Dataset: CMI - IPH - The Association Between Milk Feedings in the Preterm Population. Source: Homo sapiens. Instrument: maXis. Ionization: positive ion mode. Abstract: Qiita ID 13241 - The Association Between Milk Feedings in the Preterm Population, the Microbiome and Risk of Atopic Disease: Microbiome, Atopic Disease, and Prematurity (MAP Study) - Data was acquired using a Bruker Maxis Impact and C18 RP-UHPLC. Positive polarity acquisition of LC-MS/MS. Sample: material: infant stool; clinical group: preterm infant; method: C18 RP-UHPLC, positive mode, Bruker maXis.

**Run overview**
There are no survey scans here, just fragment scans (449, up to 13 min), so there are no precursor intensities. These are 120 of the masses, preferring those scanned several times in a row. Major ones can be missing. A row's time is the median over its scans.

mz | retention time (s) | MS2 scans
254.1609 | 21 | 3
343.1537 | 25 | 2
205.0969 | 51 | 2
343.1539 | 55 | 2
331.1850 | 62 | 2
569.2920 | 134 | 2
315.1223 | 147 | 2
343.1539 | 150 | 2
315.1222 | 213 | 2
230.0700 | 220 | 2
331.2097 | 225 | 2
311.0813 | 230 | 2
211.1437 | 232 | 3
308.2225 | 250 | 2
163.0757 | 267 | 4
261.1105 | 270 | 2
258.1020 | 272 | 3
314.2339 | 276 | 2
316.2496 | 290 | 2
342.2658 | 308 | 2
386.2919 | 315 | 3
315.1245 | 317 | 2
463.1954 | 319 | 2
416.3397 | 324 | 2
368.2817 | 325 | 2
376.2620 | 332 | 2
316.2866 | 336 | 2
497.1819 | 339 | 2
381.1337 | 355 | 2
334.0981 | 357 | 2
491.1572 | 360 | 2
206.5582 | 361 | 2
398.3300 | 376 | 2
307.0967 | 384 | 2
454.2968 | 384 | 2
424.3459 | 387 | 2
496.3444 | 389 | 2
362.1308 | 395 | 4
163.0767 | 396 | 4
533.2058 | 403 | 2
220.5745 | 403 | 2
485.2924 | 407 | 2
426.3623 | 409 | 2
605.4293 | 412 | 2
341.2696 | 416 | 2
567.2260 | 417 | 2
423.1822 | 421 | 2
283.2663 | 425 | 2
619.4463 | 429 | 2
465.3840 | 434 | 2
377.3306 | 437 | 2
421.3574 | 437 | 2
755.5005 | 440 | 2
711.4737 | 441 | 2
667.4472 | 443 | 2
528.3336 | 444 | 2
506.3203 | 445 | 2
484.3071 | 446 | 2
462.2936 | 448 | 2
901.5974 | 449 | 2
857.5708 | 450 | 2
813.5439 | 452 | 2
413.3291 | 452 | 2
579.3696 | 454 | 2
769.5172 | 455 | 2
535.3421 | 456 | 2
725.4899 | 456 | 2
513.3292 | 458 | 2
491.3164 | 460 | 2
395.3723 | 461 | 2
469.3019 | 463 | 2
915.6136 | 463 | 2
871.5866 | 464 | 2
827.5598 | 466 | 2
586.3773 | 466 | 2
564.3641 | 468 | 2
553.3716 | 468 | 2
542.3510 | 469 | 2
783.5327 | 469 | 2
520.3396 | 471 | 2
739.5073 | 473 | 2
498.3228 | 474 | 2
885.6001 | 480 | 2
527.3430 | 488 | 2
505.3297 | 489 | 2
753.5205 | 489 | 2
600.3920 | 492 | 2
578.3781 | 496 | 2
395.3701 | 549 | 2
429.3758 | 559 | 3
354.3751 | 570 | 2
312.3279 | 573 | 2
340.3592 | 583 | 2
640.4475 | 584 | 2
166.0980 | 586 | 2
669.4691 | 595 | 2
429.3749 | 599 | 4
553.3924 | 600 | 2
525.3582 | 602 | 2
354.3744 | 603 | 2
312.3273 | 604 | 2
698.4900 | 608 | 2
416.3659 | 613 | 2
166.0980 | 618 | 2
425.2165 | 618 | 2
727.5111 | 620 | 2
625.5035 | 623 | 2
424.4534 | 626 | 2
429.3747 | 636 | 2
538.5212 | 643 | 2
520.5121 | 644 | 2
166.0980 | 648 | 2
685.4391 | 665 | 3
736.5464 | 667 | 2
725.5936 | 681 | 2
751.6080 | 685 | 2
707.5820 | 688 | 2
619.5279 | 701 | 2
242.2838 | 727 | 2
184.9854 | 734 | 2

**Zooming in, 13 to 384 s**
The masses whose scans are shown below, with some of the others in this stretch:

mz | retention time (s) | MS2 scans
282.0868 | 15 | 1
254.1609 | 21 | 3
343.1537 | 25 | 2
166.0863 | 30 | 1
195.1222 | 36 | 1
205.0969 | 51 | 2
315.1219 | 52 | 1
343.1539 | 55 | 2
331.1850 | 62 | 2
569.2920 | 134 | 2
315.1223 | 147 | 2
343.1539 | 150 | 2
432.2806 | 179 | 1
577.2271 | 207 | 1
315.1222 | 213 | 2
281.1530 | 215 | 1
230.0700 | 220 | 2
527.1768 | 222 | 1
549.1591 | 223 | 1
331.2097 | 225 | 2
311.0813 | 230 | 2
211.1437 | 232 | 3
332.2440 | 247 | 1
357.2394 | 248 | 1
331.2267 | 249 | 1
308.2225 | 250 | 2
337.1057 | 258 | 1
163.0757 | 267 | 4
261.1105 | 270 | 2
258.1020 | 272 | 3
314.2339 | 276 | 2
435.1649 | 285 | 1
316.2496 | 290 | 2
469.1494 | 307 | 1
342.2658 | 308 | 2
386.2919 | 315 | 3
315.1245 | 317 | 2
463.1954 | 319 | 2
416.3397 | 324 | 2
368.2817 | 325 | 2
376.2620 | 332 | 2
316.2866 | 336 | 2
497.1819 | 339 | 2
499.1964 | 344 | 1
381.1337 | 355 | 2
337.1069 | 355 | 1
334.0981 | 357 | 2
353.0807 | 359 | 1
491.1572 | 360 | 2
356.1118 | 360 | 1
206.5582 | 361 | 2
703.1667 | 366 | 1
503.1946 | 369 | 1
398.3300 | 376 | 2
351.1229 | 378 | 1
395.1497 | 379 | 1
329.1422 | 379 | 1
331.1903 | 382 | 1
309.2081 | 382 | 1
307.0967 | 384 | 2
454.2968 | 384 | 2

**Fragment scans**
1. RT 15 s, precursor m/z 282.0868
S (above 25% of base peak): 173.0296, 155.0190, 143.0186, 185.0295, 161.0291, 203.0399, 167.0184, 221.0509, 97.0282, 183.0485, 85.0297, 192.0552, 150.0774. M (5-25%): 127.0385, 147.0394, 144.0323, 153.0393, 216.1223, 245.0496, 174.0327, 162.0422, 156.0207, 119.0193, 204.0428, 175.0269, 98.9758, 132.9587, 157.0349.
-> Small ions: 85.0297 C4H5O2+. No confident formula. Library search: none.

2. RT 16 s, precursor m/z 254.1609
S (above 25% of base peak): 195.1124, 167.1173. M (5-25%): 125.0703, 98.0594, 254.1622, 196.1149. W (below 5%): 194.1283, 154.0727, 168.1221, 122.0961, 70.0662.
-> [M+H]+ of C11H19N5O2; a weak lead is Verpacamide A, NC(N)=NCCCC1NC(=O)C2CCCN2C1=O or something close to it. Confidence 0.68. Likely class: Carboxylic acids and derivatives.
Assigned peaks:
- 254.1622: precursor
- 195.1124: C10H15N2O2+ loss of CH5N3
- 194.1283: C10H16N3O+ loss of CH4N2O
- 167.1173: C9H15N2O+ loss of C2H5N3O
- 125.0703: C6H9N2O+ loss of C5H11N3O
- 98.0594: C5H8NO+ loss of C6H12N4O

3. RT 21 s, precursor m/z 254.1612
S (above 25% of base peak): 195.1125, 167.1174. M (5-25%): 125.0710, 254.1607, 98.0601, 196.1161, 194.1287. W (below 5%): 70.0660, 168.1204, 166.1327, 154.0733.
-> [M+H]+ of C11H19N5O2; a weak lead is Verpacamide A, NC(N)=NCCCC1NC(=O)C2CCCN2C1=O or something close to it. Confidence 0.59. Likely class: Carboxylic acids and derivatives.
Assigned peaks:
- 254.1607: precursor
- 195.1125: C10H15N2O2+ loss of CH5N3
- 194.1287: C10H16N3O+ loss of CH4N2O
- 167.1174: C9H15N2O+ loss of C2H5N3O
- 125.0710: C6H9N2O+ loss of C5H11N3O
- 98.0601: C5H8NO+ loss of C6H12N4O

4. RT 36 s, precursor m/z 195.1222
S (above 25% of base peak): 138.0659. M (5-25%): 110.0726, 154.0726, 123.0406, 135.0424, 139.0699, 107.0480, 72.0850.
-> Formula candidates: C8H19O5+, score 0.11. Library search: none.

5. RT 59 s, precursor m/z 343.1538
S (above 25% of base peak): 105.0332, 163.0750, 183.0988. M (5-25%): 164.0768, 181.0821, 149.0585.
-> [M+H]+ of C20H22O5; a weak lead is Di(propylene glycol) dibenzoate, CC(COCC(C)OC(=O)c1ccccc1)OC(=O)c1ccccc1 or something close to it. Confidence 0.62.
Assigned peaks:
- 163.0750: C10H11O2+ loss of C10H12O3
- 149.0585: C9H9O2+ loss of C11H14O3
- 105.0332: C7H5O+
Chance of each structure for C20H22O5 [M+H]+:
- Di(propylene glycol) dibenzoate, CC(COCC(C)OC(=O)c1ccccc1)OC(=O)c1ccccc1 0.31
- 2-(2-benzoyloxypropoxy)propyl benzoate, CC(COC(=O)c1ccccc1)OCC(C)OC(=O)c1ccccc1 0.20
- 3-(3-benzoyloxypropoxy)propyl benzoate, O=C(OCCCOCCCOC(=O)c1ccccc1)c1ccccc1 0.10
- 3-(2-benzoyloxypropoxy)propyl benzoate, CC(COCCCOC(=O)c1ccccc1)OC(=O)c1ccccc1 0.04
- something else 0.35

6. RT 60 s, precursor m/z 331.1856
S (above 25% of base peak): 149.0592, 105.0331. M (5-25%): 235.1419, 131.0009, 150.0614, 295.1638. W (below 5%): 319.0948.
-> [M+Na]+ of C18H28O4; best candidate, uncertain: 2-(2-heptoxyethoxy)ethyl benzoate, CCCCCCCOCCOCCOC(=O)c1ccccc1. A better scan would help confirm this. Confidence 0.52.
Chance of each structure for C18H28O4 [M+Na]+:
- 2-(2-heptoxyethoxy)ethyl benzoate, CCCCCCCOCCOCCOC(=O)c1ccccc1 0.52
- something else 0.48

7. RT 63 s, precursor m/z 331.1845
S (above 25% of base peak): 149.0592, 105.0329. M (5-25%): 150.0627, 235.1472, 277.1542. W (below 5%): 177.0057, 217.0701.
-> [M+Na]+ of C18H28O4; best candidate, uncertain: 2-(2-heptoxyethoxy)ethyl benzoate, CCCCCCCOCCOCCOC(=O)c1ccccc1. Confidence 0.57.
Chance of each structure for C18H28O4 [M+Na]+:
- 2-(2-heptoxyethoxy)ethyl benzoate, CCCCCCCOCCOCCOC(=O)c1ccccc1 0.57
- something else 0.43

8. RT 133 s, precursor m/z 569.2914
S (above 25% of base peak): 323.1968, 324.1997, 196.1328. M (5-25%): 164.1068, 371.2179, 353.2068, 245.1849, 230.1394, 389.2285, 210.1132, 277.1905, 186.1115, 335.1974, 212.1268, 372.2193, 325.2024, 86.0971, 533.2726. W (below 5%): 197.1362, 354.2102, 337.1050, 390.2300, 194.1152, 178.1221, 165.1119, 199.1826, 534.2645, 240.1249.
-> Neutral losses: C12H20O10 to 245.1849. Small ions: 86.0971 C5H12N+. No confident formula. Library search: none.

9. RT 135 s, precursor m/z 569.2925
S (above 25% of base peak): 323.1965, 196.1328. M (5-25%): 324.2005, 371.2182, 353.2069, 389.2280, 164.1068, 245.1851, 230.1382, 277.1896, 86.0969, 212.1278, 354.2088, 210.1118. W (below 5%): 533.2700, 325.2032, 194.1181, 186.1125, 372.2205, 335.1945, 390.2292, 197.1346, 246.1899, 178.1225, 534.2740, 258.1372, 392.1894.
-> Neutral losses: C6H12O6 to 389.2280, C12H20O10 to 245.1851. Small ions: 86.0969 C5H12N+. No confident formula. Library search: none.

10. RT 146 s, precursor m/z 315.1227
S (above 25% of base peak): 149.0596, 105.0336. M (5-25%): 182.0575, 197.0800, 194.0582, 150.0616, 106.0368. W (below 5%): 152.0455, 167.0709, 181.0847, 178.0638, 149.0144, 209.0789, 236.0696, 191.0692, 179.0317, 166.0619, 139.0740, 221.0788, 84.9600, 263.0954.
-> [M+H]+ of C18H18O5; probably Diethylene glycol dibenzoate, O=C(OCCOCCOC(=O)c1ccccc1)c1ccccc1 or a near isomer. Confidence 0.83.
Assigned peaks:
- 197.0800: C10H13O4+ loss of C8H6O
- 181.0847: C10H13O3+ loss of C8H6O2
- 167.0709: C9H11O3+ loss of C9H8O2
- 149.0596: C9H9O2+ loss of C9H10O3
- 105.0336: C7H5O+
Chance of each structure for C18H18O5 [M+H]+:
- Diethylene glycol dibenzoate, O=C(OCCOCCOC(=O)c1ccccc1)c1ccccc1 0.44
- something else 0.56

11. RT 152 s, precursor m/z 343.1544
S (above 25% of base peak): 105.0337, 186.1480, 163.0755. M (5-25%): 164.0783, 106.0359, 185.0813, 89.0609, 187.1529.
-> [M+H]+ of C20H22O5; probably Di(propylene glycol) dibenzoate, CC(COCC(C)OC(=O)c1ccccc1)OC(=O)c1ccccc1 or a near isomer. Confidence 0.72.
Assigned peaks:
- 185.0813: C9H13O4+ loss of C11H10O
- 163.0755: C10H11O2+ loss of C10H12O3
- 105.0337: C7H5O+
Chance of each structure for C20H22O5 [M+H]+:
- Di(propylene glycol) dibenzoate, CC(COCC(C)OC(=O)c1ccccc1)OC(=O)c1ccccc1 0.50
- 2-(2-benzoyloxypropoxy)propyl benzoate, CC(COC(=O)c1ccccc1)OCC(C)OC(=O)c1ccccc1 0.15
- 3-(2-benzoyloxypropoxy)propyl benzoate, CC(COCCCOC(=O)c1ccccc1)OC(=O)c1ccccc1 0.15
- 3-(3-benzoyloxypropoxy)propyl benzoate, O=C(OCCCOCCCOC(=O)c1ccccc1)c1ccccc1 0.13
- something else 0.07

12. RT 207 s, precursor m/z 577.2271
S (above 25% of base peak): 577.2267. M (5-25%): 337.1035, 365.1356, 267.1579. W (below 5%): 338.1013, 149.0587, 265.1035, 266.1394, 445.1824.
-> Neutral losses: C5H8O4 to 445.1824. Formula candidates: C27H38NaO12+, score 0.13; C24H37N2O14+, score 0.08. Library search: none.

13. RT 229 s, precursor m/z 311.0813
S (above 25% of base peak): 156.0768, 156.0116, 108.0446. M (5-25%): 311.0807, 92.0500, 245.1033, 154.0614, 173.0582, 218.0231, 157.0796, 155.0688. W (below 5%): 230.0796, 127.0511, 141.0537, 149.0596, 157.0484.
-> Likely Sulfadimethoxine, COc1cc(NS(=O)(=O)c2ccc(N)cc2)nc(OC)n1 (C12H14N4O4S, [M+H]+). Confidence 0.79. Likely class: Benzene and substituted derivatives.
Assigned peaks:
- 311.0807: precursor
- 245.1033: C12H13N4O2+ loss of H2O2S
- 218.0231: C6H8N3O4S+ (piece *S(=O)(=O)Nc1cc(OC)nc(OC)n1)
- 156.0768: C6H10N3O2+ (piece *Nc1cc(OC)nc(OC)n1)
- 156.0116: C6H6NO2S+ (piece *S(=O)(=O)c1ccc(N)cc1)
- 154.0614: C6H8N3O2+ (piece *Nc1cc(OC)nc(OC)n1)
- 127.0511: C5H7N2O2+ loss of C7H8N2O2S
- 108.0446: C6H6NO+
- 92.0500: C6H6N+ (piece *c1ccc(N)cc1)
Chance of each structure for C12H14N4O4S [M+H]+:
- Sulfadimethoxine, COc1cc(NS(=O)(=O)c2ccc(N)cc2)nc(OC)n1 0.79
- sulphamoprine, COc1cc(OC)nc(NS(=O)(=O)c2ccc(N)cc2)n1 0.09
- Sulfadoxine, COc1ncnc(NS(=O)(=O)c2ccc(N)cc2)c1OC 0.05
- something else 0.07

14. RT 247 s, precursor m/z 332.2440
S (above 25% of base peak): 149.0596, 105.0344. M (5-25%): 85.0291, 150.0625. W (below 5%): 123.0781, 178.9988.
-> Ion formula C17H34NO5+; adduct and structure open. A better scan would help confirm this. Confidence 0.98.
Assigned peaks:
- 149.0596: C9H9O2+
- 105.0344: C7H5O+
- 85.0291: C4H5O2+

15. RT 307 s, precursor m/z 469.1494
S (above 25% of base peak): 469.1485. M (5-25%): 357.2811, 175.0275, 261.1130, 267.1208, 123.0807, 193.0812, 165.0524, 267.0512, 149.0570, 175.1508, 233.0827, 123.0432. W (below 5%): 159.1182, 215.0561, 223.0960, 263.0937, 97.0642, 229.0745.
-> Likely formula C23H26O9 ([M+Na]+, ion C23H26NaO9+). Confidence 0.86. Likely class: Benzene and substituted derivatives. Another ion of the same compound would help confirm this.
Assigned peaks:
- 469.1485: precursor
- 263.0937: C14H15O5+
- 233.0827: C13H13O4+
- 215.0561: C9H11O6+
- 165.0524: C7H10NaO3+
- 159.1182: C12H15+
- 149.0570: C7H10NaO2+
- 123.0807: C8H11O+

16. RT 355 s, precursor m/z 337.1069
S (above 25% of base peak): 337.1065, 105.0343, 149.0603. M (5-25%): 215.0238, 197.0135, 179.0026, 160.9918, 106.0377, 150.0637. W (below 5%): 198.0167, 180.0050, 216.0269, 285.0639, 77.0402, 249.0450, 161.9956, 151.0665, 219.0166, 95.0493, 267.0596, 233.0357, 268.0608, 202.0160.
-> Likely Diethylene glycol dibenzoate, O=C(OCCOCCOC(=O)c1ccccc1)c1ccccc1 (C18H18O5, [M+Na]+).

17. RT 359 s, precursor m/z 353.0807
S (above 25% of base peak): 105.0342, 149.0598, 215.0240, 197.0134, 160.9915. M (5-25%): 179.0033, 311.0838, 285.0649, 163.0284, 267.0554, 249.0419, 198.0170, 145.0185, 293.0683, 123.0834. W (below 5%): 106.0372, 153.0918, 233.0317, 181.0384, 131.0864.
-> Appears at about the same time as scan 16, and together they fit one molecule, C18H18O5, as [M+Na]+ there and [M+K]+ here. Likely Diethylene glycol dibenzoate, O=C(OCCOCCOC(=O)c1ccccc1)c1ccccc1 (C18H18O5, [M+K]+). Confidence 0.87. Likely class: Benzene and substituted derivatives.
Assigned peaks:
- 215.0240: C14H8K+ loss of C4H10O5
- 153.0918: C9H13O2+ loss of C9H5KO3
- 149.0598: C9H9O2+ (piece *CCOC(=O)c1ccccc1)
- 105.0342: C7H5O+ benzoyl
Chance of each structure for C18H18O5 [M+K]+:
- Diethylene glycol dibenzoate, O=C(OCCOCCOC(=O)c1ccccc1)c1ccccc1 0.87
- something else 0.13

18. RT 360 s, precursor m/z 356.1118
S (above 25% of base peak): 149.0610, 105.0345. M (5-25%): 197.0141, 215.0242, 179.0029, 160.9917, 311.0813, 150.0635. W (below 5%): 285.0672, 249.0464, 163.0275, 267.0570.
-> Formula candidates: C11H22N3O8S+, score 0.61. The first would be C11H21N3O8S as [M+H]+. Assuming C11H22N3O8S+: peaks explained: 285.0672 C9H17O8S+, 215.0242 C5H11O7S+, 179.0029 C5H7O5S+, 160.9917 C5H5O4S+, 149.0610 C9H9O2+, 105.0345 C7H5O+. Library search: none.

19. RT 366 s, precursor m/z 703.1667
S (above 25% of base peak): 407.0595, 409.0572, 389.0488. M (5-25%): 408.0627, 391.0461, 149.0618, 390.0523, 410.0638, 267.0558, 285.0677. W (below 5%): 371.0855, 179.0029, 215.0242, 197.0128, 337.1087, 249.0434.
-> Formula candidates: C28H35N2O17S+, score 0.16. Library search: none.

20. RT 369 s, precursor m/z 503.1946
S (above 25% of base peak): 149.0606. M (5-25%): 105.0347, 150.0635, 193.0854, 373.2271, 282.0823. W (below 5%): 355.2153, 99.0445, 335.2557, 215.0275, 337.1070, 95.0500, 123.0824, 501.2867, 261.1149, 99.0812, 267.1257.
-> Likely formula C26H30O10 ([M+H]+, ion C26H31O10+). A better scan would help confirm this. Confidence 0.72.
Assigned peaks:
- 193.0854: C11H13O3+
- 149.0606: C9H9O2+
- 105.0347: C7H5O+
Chance of each structure for C26H30O10 [M+H]+:
- O=C(CCC(=O)OCCOCCOC(=O)c1ccccc1)OCCOCCOC(=O)c1ccccc1 (in silico) 0.11
- something else 0.89

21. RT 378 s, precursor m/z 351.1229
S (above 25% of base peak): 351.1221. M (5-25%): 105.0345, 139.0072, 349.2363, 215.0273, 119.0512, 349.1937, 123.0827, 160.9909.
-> Ion formula C19H20NaO5+; adduct and structure open. Another ion of the same compound would help confirm this.

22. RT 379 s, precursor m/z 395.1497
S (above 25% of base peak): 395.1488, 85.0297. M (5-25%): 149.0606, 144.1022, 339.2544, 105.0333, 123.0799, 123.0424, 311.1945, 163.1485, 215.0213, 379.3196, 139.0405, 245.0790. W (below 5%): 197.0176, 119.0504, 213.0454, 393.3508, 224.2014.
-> Small ions: 85.0297 C4H5O2+. Formula candidates: C15H27N2O8S+, score 0.11. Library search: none.

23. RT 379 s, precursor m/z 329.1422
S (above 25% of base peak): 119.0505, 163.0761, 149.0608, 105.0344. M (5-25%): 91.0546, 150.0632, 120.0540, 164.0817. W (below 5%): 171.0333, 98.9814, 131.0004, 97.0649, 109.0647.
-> [M+H]+ of C19H20O5; best candidate, uncertain: 2-(2-benzoyloxyethoxy)ethyl 4-methylbenzoate, Cc1ccc(C(=O)OCCOCCOC(=O)c2ccccc2)cc1. Confidence 0.61. Likely class: Benzene and substituted derivatives.
Assigned peaks:
- 163.0761: C10H11O2+ loss of C9H10O3
- 149.0608: C9H9O2+ loss of C10H12O3
- 119.0505: C8H7O+
- 105.0344: C7H5O+
- 91.0546: C7H7+
Chance of each structure for C19H20O5 [M+H]+:
- 2-(2-benzoyloxyethoxy)ethyl 4-methylbenzoate, Cc1ccc(C(=O)OCCOCCOC(=O)c2ccccc2)cc1 0.61
- something else 0.39

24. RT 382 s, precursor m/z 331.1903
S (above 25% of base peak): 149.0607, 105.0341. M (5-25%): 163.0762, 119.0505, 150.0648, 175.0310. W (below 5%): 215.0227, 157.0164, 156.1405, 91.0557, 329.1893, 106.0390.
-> [M+Na]+ of C18H28O4; best candidate, uncertain: 2-(2-heptoxyethoxy)ethyl benzoate, CCCCCCCOCCOCCOC(=O)c1ccccc1. Confidence 0.58.
Assigned peaks:
- 163.0762: C10H11O2+ loss of C8H17NaO2
- 149.0607: C9H9O2+ loss of C9H19NaO2
- 119.0505: C8H7O+
- 105.0341: C7H5O+
Chance of each structure for C18H28O4 [M+Na]+:
- 2-(2-heptoxyethoxy)ethyl benzoate, CCCCCCCOCCOCCOC(=O)c1ccccc1 0.58
- something else 0.42

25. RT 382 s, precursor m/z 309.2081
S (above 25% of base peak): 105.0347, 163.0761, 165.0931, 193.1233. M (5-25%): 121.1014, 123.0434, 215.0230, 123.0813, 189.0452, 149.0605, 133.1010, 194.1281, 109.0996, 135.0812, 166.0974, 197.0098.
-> Comes out with scan 24, and the two masses fit one molecule, C18H28O4, as [M+Na]+ there and [M+H]+ here. That would make the ion C18H29O4+.
Assigned peaks:
- 193.1233: C12H17O2+ loss of C6H12O2
- 165.0931: C10H13O2+ loss of C8H16O2
- 163.0761: C10H11O2+ loss of C8H18O2
- 149.0605: C9H9O2+ loss of C9H20O2
- 135.0812: C9H11O+ loss of C9H18O3
- 133.1010: C10H13+ loss of C8H16O4
- 123.0813: C8H11O+ loss of C10H18O3
- 123.0434: C7H7O2+ loss of C11H22O2
- 121.1014: C9H13+ loss of C9H16O4
- 109.0996: C8H13+
- 105.0347: C7H5O+

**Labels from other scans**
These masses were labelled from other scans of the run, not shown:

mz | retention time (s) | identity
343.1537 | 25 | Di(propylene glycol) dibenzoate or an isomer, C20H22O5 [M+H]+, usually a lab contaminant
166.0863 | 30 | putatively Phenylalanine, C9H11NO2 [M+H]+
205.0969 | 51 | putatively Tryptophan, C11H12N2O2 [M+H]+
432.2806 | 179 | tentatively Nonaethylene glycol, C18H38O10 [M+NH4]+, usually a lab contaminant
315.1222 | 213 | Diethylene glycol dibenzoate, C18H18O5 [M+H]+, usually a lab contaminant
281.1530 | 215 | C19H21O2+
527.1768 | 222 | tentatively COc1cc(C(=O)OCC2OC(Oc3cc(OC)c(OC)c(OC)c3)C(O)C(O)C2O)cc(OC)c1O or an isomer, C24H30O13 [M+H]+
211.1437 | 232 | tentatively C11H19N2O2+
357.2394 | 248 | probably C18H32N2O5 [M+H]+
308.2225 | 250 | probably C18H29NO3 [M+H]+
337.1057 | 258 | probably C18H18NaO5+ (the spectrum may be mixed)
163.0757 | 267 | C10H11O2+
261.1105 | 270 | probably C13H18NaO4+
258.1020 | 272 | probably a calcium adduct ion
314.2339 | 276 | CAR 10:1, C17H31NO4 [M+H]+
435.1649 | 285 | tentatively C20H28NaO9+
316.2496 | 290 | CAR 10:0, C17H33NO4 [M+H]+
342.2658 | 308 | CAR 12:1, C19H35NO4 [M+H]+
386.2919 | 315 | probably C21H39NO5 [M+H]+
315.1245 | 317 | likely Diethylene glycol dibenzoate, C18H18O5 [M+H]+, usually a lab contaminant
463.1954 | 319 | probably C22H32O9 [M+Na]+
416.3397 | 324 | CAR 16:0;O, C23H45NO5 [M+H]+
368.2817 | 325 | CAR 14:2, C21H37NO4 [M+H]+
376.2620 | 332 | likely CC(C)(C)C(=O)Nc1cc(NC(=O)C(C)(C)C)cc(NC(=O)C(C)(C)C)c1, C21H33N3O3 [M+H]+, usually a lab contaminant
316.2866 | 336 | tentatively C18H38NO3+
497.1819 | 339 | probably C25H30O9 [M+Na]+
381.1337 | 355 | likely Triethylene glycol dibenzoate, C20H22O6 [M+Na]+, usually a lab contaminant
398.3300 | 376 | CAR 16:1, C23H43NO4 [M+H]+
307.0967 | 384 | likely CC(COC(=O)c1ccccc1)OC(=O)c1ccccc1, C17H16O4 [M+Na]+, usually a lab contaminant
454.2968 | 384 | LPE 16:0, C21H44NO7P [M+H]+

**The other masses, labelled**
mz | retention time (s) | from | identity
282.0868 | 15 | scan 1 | unknown
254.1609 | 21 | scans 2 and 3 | tentatively Verpacamide A or an isomer, C11H19N5O2 [M+H]+
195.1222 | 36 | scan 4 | unknown
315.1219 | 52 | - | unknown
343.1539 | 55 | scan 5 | tentatively Di(propylene glycol) dibenzoate or an isomer, C20H22O5 [M+H]+, usually a lab contaminant
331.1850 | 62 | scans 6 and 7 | tentatively 2-(2-heptoxyethoxy)ethyl benzoate, C18H28O4 [M+Na]+, usually a lab contaminant
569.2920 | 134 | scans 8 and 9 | unknown
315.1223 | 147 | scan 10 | likely Diethylene glycol dibenzoate or an isomer, C18H18O5 [M+H]+, usually a lab contaminant
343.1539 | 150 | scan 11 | likely Di(propylene glycol) dibenzoate or an isomer, C20H22O5 [M+H]+, usually a lab contaminant
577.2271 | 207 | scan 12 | unknown
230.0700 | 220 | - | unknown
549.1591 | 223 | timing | probably [M+Na]+ of the molecule that gives 527.1768 (C24H30O13)
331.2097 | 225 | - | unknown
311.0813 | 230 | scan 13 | likely Sulfadimethoxine, C12H14N4O4S [M+H]+, often an added standard
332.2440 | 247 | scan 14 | probably C17H34NO5+
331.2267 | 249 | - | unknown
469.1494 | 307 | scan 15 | probably C23H26O9 [M+Na]+
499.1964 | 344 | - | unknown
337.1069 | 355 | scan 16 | likely Diethylene glycol dibenzoate, C18H18O5 [M+Na]+, usually a lab contaminant
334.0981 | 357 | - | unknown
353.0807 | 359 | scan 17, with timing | probably [M+K]+ of the molecule that gives 337.1069 (likely Diethylene glycol dibenzoate), usually a lab contaminant
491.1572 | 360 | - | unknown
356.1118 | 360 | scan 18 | unknown
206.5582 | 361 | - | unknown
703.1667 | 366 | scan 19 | unknown
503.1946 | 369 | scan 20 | probably C26H30O10 [M+H]+
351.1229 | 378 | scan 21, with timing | probably [M+Na]+ of the molecule that gives 329.1422 (tentatively 2-(2-benzoyloxyethoxy)ethyl 4-methylbenzoate), usually a lab contaminant
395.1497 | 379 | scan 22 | unknown
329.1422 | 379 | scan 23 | tentatively 2-(2-benzoyloxyethoxy)ethyl 4-methylbenzoate, C19H20O5 [M+H]+, usually a lab contaminant
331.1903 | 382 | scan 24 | tentatively 2-(2-heptoxyethoxy)ethyl benzoate, C18H28O4 [M+Na]+, usually a lab contaminant
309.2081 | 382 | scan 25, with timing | probably [M+H]+ of the molecule that gives 331.1903 (tentatively 2-(2-heptoxyethoxy)ethyl benzoate), usually a lab contaminant

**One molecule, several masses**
- At 222 s, 2 masses probably come from one molecule, tentatively COc1cc(C(=O)OCC2OC(Oc3cc(OC)c(OC)c(OC)c3)C(O)C(O)C2O)cc(OC)c1O or an isomer (C24H30O13): 527.1768 [M+H]+ and 549.1591 [M+Na]+.
- At 355 s, 2 masses probably come from one molecule, likely Diethylene glycol dibenzoate (C18H18O5), usually a lab contaminant: 337.1069 [M+Na]+ and 353.0807 [M+K]+.
- At 379 s, 2 masses probably come from one molecule, tentatively 2-(2-benzoyloxyethoxy)ethyl 4-methylbenzoate (C19H20O5), usually a lab contaminant: 329.1422 [M+H]+ and 351.1229 [M+Na]+.
- At 382 s, 2 masses probably come from one molecule, tentatively 2-(2-heptoxyethoxy)ethyl benzoate (C18H28O4), usually a lab contaminant: 331.1903 [M+Na]+ and 309.2081 [M+H]+.